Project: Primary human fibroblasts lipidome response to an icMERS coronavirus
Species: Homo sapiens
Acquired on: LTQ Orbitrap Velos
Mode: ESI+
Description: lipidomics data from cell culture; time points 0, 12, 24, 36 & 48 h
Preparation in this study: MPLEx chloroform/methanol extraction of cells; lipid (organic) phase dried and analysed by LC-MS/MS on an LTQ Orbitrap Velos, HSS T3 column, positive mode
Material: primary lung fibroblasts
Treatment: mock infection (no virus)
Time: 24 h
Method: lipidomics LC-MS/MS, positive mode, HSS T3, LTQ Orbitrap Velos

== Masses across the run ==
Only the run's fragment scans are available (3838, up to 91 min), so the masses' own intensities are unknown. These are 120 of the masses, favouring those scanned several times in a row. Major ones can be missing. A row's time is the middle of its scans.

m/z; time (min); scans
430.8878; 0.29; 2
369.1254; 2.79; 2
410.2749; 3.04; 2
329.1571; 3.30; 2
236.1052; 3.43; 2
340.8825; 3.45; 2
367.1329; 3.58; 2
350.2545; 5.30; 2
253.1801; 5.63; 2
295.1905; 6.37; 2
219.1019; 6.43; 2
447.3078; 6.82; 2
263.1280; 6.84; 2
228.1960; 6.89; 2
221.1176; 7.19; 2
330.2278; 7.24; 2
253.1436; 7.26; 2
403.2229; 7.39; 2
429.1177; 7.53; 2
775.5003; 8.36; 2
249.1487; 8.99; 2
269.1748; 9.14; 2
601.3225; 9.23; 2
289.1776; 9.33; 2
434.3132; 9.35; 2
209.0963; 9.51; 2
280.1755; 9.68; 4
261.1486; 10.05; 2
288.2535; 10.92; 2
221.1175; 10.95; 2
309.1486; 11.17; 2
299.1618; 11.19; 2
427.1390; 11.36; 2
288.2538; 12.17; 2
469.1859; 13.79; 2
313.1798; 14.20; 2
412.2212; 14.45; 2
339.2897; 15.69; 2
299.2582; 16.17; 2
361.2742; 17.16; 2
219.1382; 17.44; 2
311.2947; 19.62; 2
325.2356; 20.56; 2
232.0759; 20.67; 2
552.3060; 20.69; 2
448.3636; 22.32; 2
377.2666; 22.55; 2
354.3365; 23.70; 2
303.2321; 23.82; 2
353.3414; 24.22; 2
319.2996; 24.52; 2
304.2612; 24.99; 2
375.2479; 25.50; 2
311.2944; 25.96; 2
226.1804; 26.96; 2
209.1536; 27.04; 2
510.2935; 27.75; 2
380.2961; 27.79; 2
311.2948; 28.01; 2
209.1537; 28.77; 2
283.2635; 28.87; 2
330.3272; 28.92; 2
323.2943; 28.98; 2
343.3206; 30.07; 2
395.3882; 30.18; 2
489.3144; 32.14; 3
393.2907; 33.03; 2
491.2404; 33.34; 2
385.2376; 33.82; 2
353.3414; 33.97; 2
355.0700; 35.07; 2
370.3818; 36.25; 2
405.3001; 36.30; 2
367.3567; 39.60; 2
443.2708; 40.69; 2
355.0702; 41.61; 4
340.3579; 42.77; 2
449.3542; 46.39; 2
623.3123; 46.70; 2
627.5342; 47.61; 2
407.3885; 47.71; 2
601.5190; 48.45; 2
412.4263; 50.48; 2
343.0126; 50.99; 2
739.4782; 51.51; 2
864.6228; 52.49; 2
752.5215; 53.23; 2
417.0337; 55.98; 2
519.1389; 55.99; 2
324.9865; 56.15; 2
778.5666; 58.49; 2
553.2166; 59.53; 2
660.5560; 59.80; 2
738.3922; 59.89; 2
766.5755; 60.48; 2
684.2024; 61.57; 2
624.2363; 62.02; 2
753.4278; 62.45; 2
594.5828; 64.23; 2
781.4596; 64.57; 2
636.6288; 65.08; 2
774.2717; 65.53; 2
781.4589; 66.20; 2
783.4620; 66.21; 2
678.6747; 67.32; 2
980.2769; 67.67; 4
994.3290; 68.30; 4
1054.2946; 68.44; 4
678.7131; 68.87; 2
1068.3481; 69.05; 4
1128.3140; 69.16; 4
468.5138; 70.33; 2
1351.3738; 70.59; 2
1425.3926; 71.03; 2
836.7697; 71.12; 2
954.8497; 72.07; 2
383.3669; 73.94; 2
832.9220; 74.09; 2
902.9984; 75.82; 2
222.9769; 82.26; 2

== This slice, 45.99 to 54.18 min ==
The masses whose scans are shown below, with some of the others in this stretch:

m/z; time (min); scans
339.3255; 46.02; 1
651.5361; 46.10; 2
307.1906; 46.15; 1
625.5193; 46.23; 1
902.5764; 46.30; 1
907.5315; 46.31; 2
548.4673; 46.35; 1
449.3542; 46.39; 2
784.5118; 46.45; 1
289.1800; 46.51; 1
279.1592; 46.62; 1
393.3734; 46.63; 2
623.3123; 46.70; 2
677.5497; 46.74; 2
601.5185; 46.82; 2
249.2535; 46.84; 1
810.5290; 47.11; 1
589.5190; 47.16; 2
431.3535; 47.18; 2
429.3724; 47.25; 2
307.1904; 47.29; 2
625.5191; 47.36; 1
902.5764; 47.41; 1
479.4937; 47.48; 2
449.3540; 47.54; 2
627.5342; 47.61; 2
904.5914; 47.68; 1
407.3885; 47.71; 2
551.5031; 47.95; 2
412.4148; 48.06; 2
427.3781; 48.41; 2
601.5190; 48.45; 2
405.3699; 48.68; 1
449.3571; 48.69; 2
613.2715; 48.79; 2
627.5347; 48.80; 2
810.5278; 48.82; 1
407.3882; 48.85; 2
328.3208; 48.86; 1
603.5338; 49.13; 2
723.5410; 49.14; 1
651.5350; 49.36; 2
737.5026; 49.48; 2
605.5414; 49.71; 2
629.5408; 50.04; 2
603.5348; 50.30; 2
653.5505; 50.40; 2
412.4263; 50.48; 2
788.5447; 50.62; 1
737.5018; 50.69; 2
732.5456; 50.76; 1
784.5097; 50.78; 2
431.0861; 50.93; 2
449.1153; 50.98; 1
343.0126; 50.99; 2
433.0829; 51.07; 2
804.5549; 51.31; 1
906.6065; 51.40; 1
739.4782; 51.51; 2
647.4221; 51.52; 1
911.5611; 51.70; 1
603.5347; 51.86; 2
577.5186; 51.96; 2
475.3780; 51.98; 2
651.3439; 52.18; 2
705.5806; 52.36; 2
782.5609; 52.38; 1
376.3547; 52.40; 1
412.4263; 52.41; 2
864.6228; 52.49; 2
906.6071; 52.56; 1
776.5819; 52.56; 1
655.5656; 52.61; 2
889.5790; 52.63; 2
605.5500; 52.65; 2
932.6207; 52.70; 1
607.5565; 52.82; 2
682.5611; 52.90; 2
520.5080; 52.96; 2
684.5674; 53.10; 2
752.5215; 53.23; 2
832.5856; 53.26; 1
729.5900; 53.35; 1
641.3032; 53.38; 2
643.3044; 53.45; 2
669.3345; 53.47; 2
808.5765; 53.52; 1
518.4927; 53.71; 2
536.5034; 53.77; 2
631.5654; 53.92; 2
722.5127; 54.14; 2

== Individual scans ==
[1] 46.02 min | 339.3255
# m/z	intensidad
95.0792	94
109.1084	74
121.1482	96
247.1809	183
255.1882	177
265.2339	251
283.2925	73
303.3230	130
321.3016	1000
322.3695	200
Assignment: The ion is C22H43O2+. A better scan would help confirm this. Some main peaks are unassigned, so the spectrum may be mixed.

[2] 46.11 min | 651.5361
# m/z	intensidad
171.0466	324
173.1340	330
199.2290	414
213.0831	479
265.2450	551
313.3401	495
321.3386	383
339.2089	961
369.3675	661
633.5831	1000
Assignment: The ion is C43H71O4+. A better scan would help confirm this. Some main peaks are unassigned, so the spectrum may be mixed.

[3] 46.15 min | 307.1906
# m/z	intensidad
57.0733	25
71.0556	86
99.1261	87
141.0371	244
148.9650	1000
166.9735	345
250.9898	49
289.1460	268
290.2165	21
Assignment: The ion is C18H27O4+. A better scan would help confirm this. Some main peaks are unassigned, so the spectrum may be mixed.

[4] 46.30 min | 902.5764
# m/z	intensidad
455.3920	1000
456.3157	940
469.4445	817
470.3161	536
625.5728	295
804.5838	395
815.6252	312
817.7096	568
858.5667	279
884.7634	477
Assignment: The ion is C47H85NO13P+. Another ion of the same compound would help confirm this.

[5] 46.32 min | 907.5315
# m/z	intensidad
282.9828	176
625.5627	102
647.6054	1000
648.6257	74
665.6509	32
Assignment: The ion is C47H81NaO13P+. A better scan would help confirm this.

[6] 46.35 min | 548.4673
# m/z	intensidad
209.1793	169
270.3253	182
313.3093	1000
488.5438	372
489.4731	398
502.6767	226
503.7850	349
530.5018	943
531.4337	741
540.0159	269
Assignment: Best ion formula, uncertain: C34H62NO4+. Some main peaks are unassigned, so the spectrum may be mixed.

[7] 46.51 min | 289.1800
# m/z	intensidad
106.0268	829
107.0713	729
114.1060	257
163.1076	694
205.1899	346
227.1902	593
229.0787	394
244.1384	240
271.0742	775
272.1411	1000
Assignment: Best ion formula, uncertain: C18H25O3+. Some main peaks are unassigned, so the spectrum may be mixed.

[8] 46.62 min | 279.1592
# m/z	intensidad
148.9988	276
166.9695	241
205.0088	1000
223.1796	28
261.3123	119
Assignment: The ion is C16H23O4+. A better scan would help confirm this. Some main peaks are unassigned, so the spectrum may be mixed.

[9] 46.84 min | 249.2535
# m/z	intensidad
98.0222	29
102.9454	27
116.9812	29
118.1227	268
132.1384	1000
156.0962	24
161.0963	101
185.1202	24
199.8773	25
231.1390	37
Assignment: Low-mass fragments fit 132.1384 C7H18NO+, 118.1227 C6H16NO+.

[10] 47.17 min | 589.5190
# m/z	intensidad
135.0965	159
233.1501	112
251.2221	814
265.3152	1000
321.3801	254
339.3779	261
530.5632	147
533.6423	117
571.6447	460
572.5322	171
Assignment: The ion is C38H69O4+. A better scan would help confirm this. Some main peaks are unassigned, so the spectrum may be mixed.

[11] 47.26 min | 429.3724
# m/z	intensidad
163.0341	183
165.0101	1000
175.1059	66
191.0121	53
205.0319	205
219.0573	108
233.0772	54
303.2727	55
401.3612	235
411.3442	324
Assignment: The ion is C29H49O2+. A better scan would help confirm this. Some main peaks are unassigned, so the spectrum may be mixed.

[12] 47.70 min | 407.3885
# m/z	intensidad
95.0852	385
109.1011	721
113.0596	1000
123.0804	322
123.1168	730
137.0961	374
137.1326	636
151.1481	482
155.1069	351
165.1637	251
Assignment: The ion is C27H51O2+. Estimated probability 0.94.
Peak formulas, by exact mass: 95.0852 C7H11+; 109.1011 C8H13+; 113.0596 C6H9O2+; 123.0804 C8H11O+; 123.1168 C9H15+; 137.0961 C9H13O+; 137.1326 C10H17+; 151.1481 C11H19+; 155.1069 C9H15O2+; 165.1637 C12H21+

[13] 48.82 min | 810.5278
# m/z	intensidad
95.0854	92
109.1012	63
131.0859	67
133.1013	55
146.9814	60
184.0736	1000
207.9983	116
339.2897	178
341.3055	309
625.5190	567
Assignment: Ion C44H77NO10P+, likely [M+H]+ of C44H76NO10P; structure open. Estimated probability 0.97. Class: Glycerophospholipids.
Peak formulas, by exact mass: 95.0854 C7H11+; 109.1012 C8H13+; 131.0859 C10H11+; 133.1013 C10H13+; 184.0736 C5H15NO4P+; 339.2897 C21H39O3+; 341.3055 C21H41O3+

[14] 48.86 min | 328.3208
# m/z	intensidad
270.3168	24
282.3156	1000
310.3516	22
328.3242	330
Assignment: The ion is C20H42NO2+. Estimated probability 1.00. Class: Carboxylic acids and derivatives.
Chance of each structure for C20H41NO2 [M+H]+: 0.08 2-aminoicosanoic acid, CCCCCCCCCCCCCCCCCCC(N)C(=O)O; 0.06 2-(decylamino)decanoic acid, CCCCCCCCCCNC(CCCCCCCC)C(=O)O; 0.86 something else
Peak formulas, by exact mass: 282.3156 C19H40N+ (loss of CH2O2); 328.3242 C20H42NO2+ (precursor)

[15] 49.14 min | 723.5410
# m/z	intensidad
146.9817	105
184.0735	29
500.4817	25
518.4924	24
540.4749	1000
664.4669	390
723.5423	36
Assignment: [M+Na]+ of SM 34:2;O2, C39H77N2O6P. Estimated probability 0.98.
Peak formulas, by exact mass: 146.9817 C2H5NaO4P+; 664.4669 C36H68NNaO6P+ (loss of C3H9N); 723.5423 C39H77N2NaO6P+ (precursor)

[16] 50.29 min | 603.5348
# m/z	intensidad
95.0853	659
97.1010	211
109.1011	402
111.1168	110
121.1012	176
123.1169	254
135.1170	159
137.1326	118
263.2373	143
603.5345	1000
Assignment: Ion C39H71O4+, likely [M+H-H2O]+ of C39H72O5; structure open. Estimated probability 0.92.
Peak formulas, by exact mass: 95.0853 C7H11+; 97.1010 C7H13+; 109.1011 C8H13+; 111.1168 C8H15+; 121.1012 C9H13+; 123.1169 C9H15+; 135.1170 C10H15+; 137.1326 C10H17+; 263.2373 C18H31O+; 603.5345 C39H71O4+ (precursor)

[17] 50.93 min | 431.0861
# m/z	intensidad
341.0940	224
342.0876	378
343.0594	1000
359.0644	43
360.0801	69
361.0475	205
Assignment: Tentative formulas, best first: C19H21NaO8P+ 0.38; C20H21ClNaO7+ 0.17.

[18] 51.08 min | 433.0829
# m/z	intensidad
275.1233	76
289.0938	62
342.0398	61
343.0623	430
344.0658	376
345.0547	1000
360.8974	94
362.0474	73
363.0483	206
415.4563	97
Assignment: Tentative formulas, best first: C21H18N2NaO5S+ 0.59. Assuming C21H18N2NaO5S+: assigned ions: 342.0398 C15H13NNaO5S+, 289.0938 C16H14N2NaO2+.

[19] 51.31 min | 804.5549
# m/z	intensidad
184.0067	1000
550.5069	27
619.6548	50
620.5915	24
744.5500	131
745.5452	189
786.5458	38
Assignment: Best ion formula, uncertain: C46H79NO8P+. A better scan would help confirm this. Estimated probability 0.72.

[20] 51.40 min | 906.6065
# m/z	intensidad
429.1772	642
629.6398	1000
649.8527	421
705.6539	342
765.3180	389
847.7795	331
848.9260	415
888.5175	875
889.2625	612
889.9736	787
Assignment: Best ion formula, uncertain: C47H89NO13P+. Some main peaks are unassigned, so the spectrum may be mixed.

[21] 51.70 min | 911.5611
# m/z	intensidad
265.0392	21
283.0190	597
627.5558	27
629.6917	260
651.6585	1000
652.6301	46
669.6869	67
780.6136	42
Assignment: The ion is C47H85NaO13P+. A better scan would help confirm this. Some main peaks are unassigned, so the spectrum may be mixed.

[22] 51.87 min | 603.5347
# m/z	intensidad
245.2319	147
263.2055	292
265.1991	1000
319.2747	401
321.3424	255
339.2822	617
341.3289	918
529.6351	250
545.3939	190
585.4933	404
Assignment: Best ion formula, uncertain: C39H71O4+. Some main peaks are unassigned, so the spectrum may be mixed.

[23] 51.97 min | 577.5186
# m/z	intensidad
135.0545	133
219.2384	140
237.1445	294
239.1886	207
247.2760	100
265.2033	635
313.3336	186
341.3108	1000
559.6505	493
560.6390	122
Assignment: The ion is C37H69O4+. A better scan would help confirm this. Some main peaks are unassigned, so the spectrum may be mixed.

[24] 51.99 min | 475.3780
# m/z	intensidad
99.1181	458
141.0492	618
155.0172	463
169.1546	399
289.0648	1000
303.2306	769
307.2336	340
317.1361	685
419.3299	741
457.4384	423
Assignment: Best ion formula, uncertain: C30H51O4+. Some main peaks are unassigned, so the spectrum may be mixed.

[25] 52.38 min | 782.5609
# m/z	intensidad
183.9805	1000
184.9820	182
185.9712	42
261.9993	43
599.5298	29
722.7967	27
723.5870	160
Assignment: Best ion formula, uncertain: C44H79NO8P+. The selected precursor is its M+2 isotope peak.

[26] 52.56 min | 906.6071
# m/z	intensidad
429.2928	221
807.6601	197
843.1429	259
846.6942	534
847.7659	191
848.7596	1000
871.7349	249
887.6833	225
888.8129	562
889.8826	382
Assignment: Best ion formula, uncertain: C47H89NO13P+. Some main peaks are unassigned, so the spectrum may be mixed.

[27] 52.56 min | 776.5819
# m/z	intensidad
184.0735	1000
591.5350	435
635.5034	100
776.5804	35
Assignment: Likely the lipid PC 34:1;O (C42H82NO9P, [M+H]+). Estimated probability 0.81.
Peak formulas, by exact mass: 184.0735 C5H15NO4P+; 591.5350 C38H71O4+ (loss of C4H12NO5P); 635.5034 C35H72O7P+ (loss of C7H11NO2); 776.5804 C42H83NO9P+ (precursor)

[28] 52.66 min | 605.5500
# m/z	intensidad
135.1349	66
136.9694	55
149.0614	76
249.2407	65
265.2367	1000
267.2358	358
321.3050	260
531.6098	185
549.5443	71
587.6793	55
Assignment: The ion is C39H73O4+. A better scan would help confirm this.

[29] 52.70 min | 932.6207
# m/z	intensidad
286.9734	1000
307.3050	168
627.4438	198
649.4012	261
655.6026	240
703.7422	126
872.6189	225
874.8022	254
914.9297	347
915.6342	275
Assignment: A weak lead: PI 40:4, C49H87O13P, [M+NH4]+.

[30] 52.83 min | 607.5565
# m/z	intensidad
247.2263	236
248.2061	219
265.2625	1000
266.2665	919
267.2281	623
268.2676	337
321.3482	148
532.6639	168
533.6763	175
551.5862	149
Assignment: Best ion formula, uncertain: C39H73O4+. The selected precursor is its M+2 isotope peak.

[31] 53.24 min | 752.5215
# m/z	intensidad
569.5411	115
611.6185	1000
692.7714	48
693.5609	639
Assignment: Best ion formula, uncertain: C42H75NO8P+. Some main peaks are unassigned, so the spectrum may be mixed.

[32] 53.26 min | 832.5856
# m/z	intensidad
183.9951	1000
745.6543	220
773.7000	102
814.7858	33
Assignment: Likely the lipid PC 40:7 (C48H82NO8P, [M+H]+). Estimated probability 0.82.

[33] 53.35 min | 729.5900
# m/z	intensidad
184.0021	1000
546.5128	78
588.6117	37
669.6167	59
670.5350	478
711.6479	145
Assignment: Best ion formula, uncertain: C41H82N2O6P+. A better scan would help confirm this.

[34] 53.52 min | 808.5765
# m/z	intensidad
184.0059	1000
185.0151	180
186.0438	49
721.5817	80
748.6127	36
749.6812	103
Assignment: Best ion formula, uncertain: C46H81NO8P+. The selected precursor is its M+2 isotope peak.

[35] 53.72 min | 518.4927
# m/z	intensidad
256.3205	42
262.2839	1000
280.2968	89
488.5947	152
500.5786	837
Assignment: The ion is C34H64NO2+. A better scan would help confirm this. Some main peaks are unassigned, so the spectrum may be mixed.

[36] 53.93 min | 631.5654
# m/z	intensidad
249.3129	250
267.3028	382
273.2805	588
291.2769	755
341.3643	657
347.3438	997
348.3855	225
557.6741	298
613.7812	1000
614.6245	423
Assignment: The ion is C41H75O4+. A better scan would help confirm this.

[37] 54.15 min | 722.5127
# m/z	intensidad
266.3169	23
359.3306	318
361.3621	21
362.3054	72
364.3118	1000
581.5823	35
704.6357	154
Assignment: The ion is C41H73NO7P+. A better scan would help confirm this. Estimated probability 0.95.
Peak formulas, by exact mass: 359.3306 C25H43O+; 362.3054 C23H40NO2+

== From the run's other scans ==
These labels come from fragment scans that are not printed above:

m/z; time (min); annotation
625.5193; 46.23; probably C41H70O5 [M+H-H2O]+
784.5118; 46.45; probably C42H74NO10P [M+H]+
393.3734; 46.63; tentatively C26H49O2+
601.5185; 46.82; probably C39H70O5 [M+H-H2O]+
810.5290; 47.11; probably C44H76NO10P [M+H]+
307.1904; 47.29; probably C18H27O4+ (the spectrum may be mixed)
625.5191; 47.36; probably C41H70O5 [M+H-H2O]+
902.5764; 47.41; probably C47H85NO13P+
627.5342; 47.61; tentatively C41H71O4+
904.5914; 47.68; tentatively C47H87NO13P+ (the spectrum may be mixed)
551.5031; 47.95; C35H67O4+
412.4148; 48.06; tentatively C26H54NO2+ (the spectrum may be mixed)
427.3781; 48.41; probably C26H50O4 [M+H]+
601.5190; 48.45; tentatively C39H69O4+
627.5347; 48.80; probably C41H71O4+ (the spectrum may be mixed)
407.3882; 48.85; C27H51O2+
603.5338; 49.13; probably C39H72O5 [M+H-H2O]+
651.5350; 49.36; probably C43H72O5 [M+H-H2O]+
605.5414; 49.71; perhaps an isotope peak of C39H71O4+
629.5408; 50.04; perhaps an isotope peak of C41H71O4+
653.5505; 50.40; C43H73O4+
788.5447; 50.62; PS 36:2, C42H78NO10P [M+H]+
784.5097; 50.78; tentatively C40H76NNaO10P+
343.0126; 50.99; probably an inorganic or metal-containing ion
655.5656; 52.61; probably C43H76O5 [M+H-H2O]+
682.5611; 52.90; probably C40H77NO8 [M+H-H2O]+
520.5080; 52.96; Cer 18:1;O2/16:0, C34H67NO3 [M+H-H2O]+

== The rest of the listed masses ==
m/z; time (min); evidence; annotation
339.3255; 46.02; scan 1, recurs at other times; probably C22H43O2+ (the spectrum may be mixed) (perhaps background, or a peak's tail)
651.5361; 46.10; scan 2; probably C43H71O4+ (the spectrum may be mixed)
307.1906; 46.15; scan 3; probably C18H27O4+ (the spectrum may be mixed)
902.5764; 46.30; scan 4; probably C47H85NO13P+
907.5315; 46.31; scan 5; probably C47H81NaO13P+
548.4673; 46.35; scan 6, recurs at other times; tentatively C34H62NO4+ (the spectrum may be mixed) (perhaps background, or a peak's tail)
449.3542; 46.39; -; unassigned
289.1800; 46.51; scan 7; tentatively C18H25O3+ (the spectrum may be mixed)
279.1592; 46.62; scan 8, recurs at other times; probably C16H23O4+ (the spectrum may be mixed) (perhaps background, or a peak's tail)
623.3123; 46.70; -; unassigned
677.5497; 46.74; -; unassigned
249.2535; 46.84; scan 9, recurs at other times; unassigned (perhaps background, or a peak's tail)
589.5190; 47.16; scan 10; probably C38H69O4+ (the spectrum may be mixed)
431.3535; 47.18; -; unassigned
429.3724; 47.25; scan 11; probably C29H49O2+ (the spectrum may be mixed)
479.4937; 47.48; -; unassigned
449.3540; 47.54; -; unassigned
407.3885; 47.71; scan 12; C27H51O2+
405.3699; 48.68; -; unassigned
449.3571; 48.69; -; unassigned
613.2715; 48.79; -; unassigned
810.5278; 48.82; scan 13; probably C44H76NO10P [M+H]+
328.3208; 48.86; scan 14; C20H42NO2+
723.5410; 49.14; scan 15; SM 34:2;O2, C39H77N2O6P [M+Na]+
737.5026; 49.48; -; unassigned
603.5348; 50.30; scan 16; probably C39H72O5 [M+H-H2O]+
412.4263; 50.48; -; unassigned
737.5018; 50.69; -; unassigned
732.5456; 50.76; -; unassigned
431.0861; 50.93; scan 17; unassigned
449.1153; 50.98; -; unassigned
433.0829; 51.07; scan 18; unassigned
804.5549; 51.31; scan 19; tentatively C46H79NO8P+
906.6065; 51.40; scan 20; tentatively C47H89NO13P+ (the spectrum may be mixed)
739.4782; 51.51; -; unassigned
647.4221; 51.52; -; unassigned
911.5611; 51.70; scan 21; probably C47H85NaO13P+ (the spectrum may be mixed)
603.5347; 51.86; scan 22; tentatively C39H71O4+ (the spectrum may be mixed)
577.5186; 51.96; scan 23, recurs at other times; probably C37H69O4+ (the spectrum may be mixed) (perhaps background, or a peak's tail)
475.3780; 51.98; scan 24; tentatively C30H51O4+ (the spectrum may be mixed)
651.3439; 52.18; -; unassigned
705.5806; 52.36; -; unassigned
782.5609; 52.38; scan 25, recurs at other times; perhaps an isotope peak of C44H79NO8P+ (perhaps background, or a peak's tail)
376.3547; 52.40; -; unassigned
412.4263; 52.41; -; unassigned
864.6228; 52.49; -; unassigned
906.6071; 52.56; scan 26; tentatively C47H89NO13P+ (the spectrum may be mixed)
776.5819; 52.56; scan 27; likely PC 34:1;O, C42H82NO9P [M+H]+
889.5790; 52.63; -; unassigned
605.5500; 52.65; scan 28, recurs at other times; probably C39H73O4+ (perhaps background, or a peak's tail)
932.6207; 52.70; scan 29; tentatively PI 40:4, C49H87O13P [M+NH4]+
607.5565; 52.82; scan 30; perhaps an isotope peak of C39H73O4+
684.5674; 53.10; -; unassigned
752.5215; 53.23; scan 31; tentatively C42H75NO8P+ (the spectrum may be mixed)
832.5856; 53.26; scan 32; likely PC 40:7, C48H82NO8P [M+H]+
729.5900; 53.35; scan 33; tentatively C41H82N2O6P+
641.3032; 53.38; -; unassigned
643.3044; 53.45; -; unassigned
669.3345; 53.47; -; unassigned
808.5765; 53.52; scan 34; perhaps an isotope peak of C46H81NO8P+
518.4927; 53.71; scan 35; probably C34H64NO2+ (the spectrum may be mixed)
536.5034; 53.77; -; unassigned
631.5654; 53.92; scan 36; probably C41H75O4+
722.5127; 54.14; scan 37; probably C41H73NO7P+